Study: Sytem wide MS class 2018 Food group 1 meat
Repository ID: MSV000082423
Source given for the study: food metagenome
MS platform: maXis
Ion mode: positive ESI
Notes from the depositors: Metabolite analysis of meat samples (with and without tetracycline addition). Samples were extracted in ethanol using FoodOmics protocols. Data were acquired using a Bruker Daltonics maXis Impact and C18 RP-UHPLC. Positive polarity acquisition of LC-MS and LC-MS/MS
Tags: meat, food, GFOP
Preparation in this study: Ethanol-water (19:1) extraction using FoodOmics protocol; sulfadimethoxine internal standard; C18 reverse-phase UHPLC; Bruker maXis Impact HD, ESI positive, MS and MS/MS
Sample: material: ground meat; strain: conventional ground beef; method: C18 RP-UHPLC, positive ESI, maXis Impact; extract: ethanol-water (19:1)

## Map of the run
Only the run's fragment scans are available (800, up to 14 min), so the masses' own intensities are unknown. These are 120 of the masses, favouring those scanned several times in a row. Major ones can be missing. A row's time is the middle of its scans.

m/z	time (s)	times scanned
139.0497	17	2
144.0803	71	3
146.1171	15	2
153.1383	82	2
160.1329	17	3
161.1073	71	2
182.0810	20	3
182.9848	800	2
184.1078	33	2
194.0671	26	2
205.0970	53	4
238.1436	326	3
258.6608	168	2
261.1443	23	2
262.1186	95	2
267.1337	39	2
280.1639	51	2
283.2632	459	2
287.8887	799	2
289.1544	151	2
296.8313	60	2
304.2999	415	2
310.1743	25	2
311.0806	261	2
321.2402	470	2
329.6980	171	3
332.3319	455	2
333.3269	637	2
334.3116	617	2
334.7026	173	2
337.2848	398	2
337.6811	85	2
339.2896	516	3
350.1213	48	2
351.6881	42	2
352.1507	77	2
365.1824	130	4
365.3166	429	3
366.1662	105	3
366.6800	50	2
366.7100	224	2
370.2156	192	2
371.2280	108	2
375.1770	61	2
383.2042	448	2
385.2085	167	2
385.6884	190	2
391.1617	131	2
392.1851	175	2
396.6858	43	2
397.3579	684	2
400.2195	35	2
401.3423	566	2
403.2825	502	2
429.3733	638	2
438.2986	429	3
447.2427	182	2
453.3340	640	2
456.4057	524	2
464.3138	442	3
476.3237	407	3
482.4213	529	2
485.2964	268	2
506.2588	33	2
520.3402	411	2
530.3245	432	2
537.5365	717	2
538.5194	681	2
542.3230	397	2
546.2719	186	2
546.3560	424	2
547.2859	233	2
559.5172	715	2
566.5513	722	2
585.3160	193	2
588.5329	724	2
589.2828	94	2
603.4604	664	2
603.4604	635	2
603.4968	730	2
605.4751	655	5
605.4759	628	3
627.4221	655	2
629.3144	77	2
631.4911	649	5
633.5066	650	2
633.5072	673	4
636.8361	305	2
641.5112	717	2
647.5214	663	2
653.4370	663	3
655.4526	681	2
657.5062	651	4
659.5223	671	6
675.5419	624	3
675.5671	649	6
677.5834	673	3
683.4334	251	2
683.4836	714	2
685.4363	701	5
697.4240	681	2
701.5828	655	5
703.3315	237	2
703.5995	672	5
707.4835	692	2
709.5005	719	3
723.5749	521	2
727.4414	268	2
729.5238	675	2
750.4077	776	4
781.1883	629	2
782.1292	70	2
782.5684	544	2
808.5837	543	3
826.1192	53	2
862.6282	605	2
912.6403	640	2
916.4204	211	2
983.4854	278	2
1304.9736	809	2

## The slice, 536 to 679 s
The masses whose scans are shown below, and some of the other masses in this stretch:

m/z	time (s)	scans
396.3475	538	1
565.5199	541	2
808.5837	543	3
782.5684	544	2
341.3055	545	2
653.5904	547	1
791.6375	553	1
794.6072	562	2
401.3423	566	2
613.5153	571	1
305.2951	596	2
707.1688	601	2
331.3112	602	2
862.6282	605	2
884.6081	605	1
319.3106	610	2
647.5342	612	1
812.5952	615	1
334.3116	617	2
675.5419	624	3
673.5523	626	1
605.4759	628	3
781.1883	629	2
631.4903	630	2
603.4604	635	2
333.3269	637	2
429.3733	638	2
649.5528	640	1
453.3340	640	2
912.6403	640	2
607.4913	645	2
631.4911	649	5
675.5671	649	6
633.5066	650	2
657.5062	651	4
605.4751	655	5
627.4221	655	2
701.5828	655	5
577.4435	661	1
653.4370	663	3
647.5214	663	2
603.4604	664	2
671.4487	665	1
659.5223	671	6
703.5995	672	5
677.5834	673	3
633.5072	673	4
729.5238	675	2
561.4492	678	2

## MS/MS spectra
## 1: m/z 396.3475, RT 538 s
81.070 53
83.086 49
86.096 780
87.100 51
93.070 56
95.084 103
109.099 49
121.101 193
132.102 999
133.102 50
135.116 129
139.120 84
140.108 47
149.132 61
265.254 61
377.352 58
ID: Probably FA 18:1 amide of leucine, C24H45NO3, as [M+H]+.
Assigned peaks:
- m/z 81.070 C6H9+
- m/z 83.086 C6H11+
- m/z 86.096 C5H12N+
- m/z 93.070 C7H9+
- m/z 121.101 C9H13+
- m/z 132.102 C6H14NO2+
- m/z 135.116 C10H15+
- m/z 140.108 C8H14NO+
- m/z 149.132 C11H17+

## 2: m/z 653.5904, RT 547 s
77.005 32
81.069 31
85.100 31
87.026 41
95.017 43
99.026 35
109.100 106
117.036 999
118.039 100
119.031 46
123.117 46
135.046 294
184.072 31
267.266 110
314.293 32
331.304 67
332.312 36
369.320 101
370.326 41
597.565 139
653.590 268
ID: By mass alone: 109.100 C8H13+. Formula candidates: C41H81O3S+ 0.10. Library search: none.

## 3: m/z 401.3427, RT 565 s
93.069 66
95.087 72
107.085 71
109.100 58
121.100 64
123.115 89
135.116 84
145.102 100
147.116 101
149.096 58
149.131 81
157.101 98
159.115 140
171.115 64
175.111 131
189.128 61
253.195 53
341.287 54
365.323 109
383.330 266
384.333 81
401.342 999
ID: Ion formula C27H45O2+; adduct and structure open.

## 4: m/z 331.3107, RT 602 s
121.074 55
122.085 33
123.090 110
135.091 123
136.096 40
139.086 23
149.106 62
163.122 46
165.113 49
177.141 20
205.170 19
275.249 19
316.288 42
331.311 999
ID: Neutral losses: C4H8 to 275.249. By mass alone: 149.106 C9H13N2+, 135.091 C8H11N2+. No formula scored well. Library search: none.

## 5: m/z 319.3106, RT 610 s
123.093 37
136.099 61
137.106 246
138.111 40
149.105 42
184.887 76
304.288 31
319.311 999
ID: Best ion formula, uncertain: C21H39N2+.
Assigned peaks:
- m/z 136.099 C8H12N2+•
- m/z 137.106 C8H13N2+
- m/z 304.288 C20H36N2+•
- m/z 319.311 C21H39N2+ (precursor)

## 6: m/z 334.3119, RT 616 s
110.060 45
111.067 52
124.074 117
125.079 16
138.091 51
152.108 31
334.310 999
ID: Best ion formula, uncertain: C22H40NO+. A better scan would help confirm this.

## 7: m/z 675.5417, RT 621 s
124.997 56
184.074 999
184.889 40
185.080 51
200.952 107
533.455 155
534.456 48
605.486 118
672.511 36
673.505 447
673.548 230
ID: sphingomyelin; SM 32:1;O2; C37H75N2O6P; [M+H]+.
Assigned peaks:
- m/z 124.997 C4HN2O3+
- m/z 184.074 C5H15NO4P+
- m/z 605.486 C34H70O6P+ (C3H6N2 lost)

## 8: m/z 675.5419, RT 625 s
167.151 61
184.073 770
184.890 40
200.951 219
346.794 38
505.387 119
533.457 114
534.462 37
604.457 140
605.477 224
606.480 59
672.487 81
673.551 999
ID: [M+H]+ of SM 32:1;O2, C37H75N2O6P (rule-based lipid annotation).
Assigned peaks:
- m/z 184.073 C5H15NO4P+
- m/z 605.477 C36H66N2O3P+

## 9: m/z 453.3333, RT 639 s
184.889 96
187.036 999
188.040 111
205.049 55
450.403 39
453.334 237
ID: Formula candidates: C23H50O6P+ 0.13. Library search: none.

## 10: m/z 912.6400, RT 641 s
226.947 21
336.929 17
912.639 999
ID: Ion formula C48H91NNaO13+; adduct and structure open. Another ion of the same compound would help confirm this.

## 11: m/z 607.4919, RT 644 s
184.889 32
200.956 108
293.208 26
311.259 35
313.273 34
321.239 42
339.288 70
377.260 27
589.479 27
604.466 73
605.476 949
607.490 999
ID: Formula candidates: C35H68NaO6+ 0.17. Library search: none.

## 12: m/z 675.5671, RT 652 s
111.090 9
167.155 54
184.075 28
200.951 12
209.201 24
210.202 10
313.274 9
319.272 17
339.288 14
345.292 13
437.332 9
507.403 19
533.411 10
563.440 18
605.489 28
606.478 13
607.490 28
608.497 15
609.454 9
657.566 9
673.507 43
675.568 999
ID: By mass alone: 167.155 C10H19N2+. No formula scored well. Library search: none.

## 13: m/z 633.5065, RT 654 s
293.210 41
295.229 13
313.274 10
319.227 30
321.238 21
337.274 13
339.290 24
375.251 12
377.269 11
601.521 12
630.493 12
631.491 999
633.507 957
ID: Best ion formula, uncertain: C37H70NaO6+.

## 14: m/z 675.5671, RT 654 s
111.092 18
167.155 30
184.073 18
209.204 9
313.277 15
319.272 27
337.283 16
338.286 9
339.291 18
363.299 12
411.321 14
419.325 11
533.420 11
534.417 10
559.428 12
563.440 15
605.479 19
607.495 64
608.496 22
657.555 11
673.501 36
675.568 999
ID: Neutral losses: H2O to 657.555. By mass alone: 111.092 C6H11N2+. No formula scored well. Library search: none.

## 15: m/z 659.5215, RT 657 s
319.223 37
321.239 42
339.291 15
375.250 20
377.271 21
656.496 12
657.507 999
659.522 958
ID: Ion formula C39H72NaO6+; adduct and structure open.

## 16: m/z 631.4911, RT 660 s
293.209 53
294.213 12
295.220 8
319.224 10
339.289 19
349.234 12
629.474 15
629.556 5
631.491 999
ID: Best ion formula, uncertain: C37H68NaO6+.
Assigned peaks:
- m/z 319.224 C18H32NaO3+
- m/z 339.289 C21H39O3+
- m/z 349.234 C19H34NaO4+
- m/z 631.491 C37H68NaO6+ (precursor)

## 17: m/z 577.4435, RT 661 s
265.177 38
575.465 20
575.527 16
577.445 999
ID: Likely formula C33H62O6 ([M+Na]+, ion C33H62NaO6+).
Assigned peaks:
- m/z 265.177 C14H26NaO3+
- m/z 577.445 C33H62NaO6+ (precursor)

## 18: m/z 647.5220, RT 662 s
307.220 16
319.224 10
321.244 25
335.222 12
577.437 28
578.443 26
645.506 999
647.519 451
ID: Best ion formula, uncertain: C38H72NaO6+.

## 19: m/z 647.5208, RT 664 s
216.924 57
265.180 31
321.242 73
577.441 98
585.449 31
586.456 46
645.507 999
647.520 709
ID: Best ion formula, uncertain: C38H72NaO6+.

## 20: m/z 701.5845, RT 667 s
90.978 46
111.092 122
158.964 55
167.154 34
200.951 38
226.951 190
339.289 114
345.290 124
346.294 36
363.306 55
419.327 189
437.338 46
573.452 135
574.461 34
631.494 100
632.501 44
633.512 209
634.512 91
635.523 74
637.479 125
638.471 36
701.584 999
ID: By mass alone: 167.154 C10H19N2+, 111.092 C6H11N2+. No formula scored well. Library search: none.

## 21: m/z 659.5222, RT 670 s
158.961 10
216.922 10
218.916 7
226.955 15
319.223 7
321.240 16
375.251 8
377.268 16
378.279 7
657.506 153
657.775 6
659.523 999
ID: Ion formula C39H72NaO6+; adduct and structure open.

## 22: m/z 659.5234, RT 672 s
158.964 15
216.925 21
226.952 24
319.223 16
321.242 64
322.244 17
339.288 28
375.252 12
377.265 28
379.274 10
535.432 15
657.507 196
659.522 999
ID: Ion formula C39H72NaO6+; adduct and structure open.

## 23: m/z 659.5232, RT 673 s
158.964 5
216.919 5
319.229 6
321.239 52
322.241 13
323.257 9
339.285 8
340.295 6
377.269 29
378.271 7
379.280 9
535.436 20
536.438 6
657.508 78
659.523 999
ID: Ion formula C39H72NaO6+; adduct and structure open.
Assigned peaks:
- m/z 321.239 C18H34NaO3+
- m/z 323.257 C20H35O3+
- m/z 339.285 C19H40NaO3+
- m/z 377.269 C23H37O4+
- m/z 379.280 C21H40NaO4+
- m/z 535.436 C33H59O5+
- m/z 659.523 C39H72NaO6+ (precursor)

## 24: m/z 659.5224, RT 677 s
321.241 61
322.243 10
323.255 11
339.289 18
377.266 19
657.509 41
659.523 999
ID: Best ion formula, uncertain: C39H72NaO6+.
Assigned peaks:
- m/z 323.255 C18H36NaO3+
- m/z 339.289 C21H39O3+
- m/z 659.523 C39H72NaO6+ (precursor)

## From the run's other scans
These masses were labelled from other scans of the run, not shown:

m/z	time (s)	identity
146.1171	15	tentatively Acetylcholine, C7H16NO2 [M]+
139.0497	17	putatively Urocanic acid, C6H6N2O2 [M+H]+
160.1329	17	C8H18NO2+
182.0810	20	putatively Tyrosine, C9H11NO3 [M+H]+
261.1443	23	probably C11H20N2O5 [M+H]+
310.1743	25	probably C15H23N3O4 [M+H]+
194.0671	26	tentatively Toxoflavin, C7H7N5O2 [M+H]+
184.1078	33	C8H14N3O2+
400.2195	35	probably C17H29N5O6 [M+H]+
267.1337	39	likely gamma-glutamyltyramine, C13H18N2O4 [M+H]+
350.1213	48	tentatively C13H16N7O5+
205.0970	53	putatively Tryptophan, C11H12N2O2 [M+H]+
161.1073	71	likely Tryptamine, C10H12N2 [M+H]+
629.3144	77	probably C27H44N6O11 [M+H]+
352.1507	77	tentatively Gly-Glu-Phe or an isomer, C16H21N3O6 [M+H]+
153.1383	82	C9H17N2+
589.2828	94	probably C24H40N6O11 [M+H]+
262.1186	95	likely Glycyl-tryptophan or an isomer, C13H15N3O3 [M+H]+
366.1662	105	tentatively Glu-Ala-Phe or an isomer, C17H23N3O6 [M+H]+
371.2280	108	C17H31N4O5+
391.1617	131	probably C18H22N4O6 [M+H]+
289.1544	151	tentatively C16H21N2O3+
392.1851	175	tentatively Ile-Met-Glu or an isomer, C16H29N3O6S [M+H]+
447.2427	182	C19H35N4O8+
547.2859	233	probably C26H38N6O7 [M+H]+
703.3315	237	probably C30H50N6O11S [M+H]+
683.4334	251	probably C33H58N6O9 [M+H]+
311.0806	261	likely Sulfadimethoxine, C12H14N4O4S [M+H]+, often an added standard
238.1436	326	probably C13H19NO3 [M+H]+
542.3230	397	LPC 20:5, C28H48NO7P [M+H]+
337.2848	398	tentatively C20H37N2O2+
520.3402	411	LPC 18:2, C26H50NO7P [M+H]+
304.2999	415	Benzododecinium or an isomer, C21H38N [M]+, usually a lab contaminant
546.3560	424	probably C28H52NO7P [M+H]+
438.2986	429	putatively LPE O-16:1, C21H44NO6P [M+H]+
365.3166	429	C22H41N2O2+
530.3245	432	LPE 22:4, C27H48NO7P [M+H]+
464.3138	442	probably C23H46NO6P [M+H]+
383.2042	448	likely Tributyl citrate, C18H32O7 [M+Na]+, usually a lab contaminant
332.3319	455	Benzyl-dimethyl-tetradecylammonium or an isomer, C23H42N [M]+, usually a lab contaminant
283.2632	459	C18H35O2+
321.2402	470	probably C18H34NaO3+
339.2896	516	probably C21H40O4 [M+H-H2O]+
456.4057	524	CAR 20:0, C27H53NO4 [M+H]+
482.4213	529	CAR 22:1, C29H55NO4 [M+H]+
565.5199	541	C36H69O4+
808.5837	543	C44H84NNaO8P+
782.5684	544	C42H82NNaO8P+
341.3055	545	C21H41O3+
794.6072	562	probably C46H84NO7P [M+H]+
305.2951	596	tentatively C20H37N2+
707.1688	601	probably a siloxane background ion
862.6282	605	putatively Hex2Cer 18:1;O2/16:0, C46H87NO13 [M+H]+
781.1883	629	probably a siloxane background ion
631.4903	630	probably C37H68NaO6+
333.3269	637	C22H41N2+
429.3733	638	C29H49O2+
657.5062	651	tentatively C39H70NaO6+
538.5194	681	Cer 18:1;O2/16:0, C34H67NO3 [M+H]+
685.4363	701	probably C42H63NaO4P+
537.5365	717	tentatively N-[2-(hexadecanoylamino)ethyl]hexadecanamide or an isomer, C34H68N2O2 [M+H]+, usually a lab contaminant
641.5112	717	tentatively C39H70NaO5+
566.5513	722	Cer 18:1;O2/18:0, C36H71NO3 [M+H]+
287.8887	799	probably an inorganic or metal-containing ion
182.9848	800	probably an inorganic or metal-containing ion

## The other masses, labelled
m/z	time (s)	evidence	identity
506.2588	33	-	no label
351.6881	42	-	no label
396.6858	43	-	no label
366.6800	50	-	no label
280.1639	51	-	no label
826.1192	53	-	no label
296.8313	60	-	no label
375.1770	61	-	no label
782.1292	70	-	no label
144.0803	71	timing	probably [M+H-NH3]+ of the molecule that gives 161.1073 (likely Tryptamine)
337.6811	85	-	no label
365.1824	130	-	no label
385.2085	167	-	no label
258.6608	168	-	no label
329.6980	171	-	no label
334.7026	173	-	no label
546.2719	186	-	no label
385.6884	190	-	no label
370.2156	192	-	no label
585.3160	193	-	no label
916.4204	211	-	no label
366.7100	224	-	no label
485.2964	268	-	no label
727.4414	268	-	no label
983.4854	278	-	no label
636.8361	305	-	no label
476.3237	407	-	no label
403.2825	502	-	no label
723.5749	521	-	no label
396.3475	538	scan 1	likely FA 18:1 amide of leucine, C24H45NO3 [M+H]+
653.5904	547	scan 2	no label
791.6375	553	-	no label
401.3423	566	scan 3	probably C27H45O2+
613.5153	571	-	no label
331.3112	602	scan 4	no label
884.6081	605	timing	probably [M+Na]+ of the molecule that gives 862.6282 (putatively Hex2Cer 18:1;O2/16:0)
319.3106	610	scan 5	tentatively C21H39N2+
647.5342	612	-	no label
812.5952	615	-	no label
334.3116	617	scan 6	tentatively C22H40NO+
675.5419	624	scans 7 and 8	SM 32:1;O2, C37H75N2O6P [M+H]+
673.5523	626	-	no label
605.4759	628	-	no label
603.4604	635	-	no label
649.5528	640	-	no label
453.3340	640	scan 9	no label
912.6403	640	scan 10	probably C48H91NNaO13+
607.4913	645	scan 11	no label
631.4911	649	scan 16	tentatively C37H68NaO6+
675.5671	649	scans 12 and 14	no label
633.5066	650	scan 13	tentatively C37H70NaO6+
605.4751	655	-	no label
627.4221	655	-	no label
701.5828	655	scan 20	no label
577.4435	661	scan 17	probably C33H62O6 [M+Na]+
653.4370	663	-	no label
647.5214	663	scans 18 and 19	tentatively C38H72NaO6+
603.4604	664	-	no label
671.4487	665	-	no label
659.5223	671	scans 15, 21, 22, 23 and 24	probably C39H72NaO6+
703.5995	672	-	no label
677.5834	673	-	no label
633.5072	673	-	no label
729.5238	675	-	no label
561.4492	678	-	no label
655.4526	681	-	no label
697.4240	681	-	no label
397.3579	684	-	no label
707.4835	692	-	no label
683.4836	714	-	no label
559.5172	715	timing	probably [M+Na]+ of the molecule that gives 537.5365 (tentatively N-[2-(hexadecanoylamino)ethyl]hexadecanamide or an isomer), usually a lab contaminant
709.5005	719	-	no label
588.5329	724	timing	probably [M+Na]+ of the molecule that gives 566.5513 (Cer 18:1;O2/18:0)
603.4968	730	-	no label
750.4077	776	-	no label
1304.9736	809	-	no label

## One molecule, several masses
- At 71 s, 2 masses probably come from one molecule, likely Tryptamine (C10H12N2): 161.1073 [M+H]+ and 144.0803 [M+H-NH3]+.
- At 605 s, 2 masses probably come from one molecule, putatively Hex2Cer 18:1;O2/16:0 (C46H87NO13): 862.6282 [M+H]+ and 884.6081 [M+Na]+.
- At 717 s, 2 masses probably come from one molecule, tentatively N-[2-(hexadecanoylamino)ethyl]hexadecanamide or an isomer (C34H68N2O2), usually a lab contaminant: 537.5365 [M+H]+ and 559.5172 [M+Na]+.
- At 722 s, 2 masses probably come from one molecule, Cer 18:1;O2/18:0 (C36H71NO3): 566.5513 [M+H]+ and 588.5329 [M+Na]+.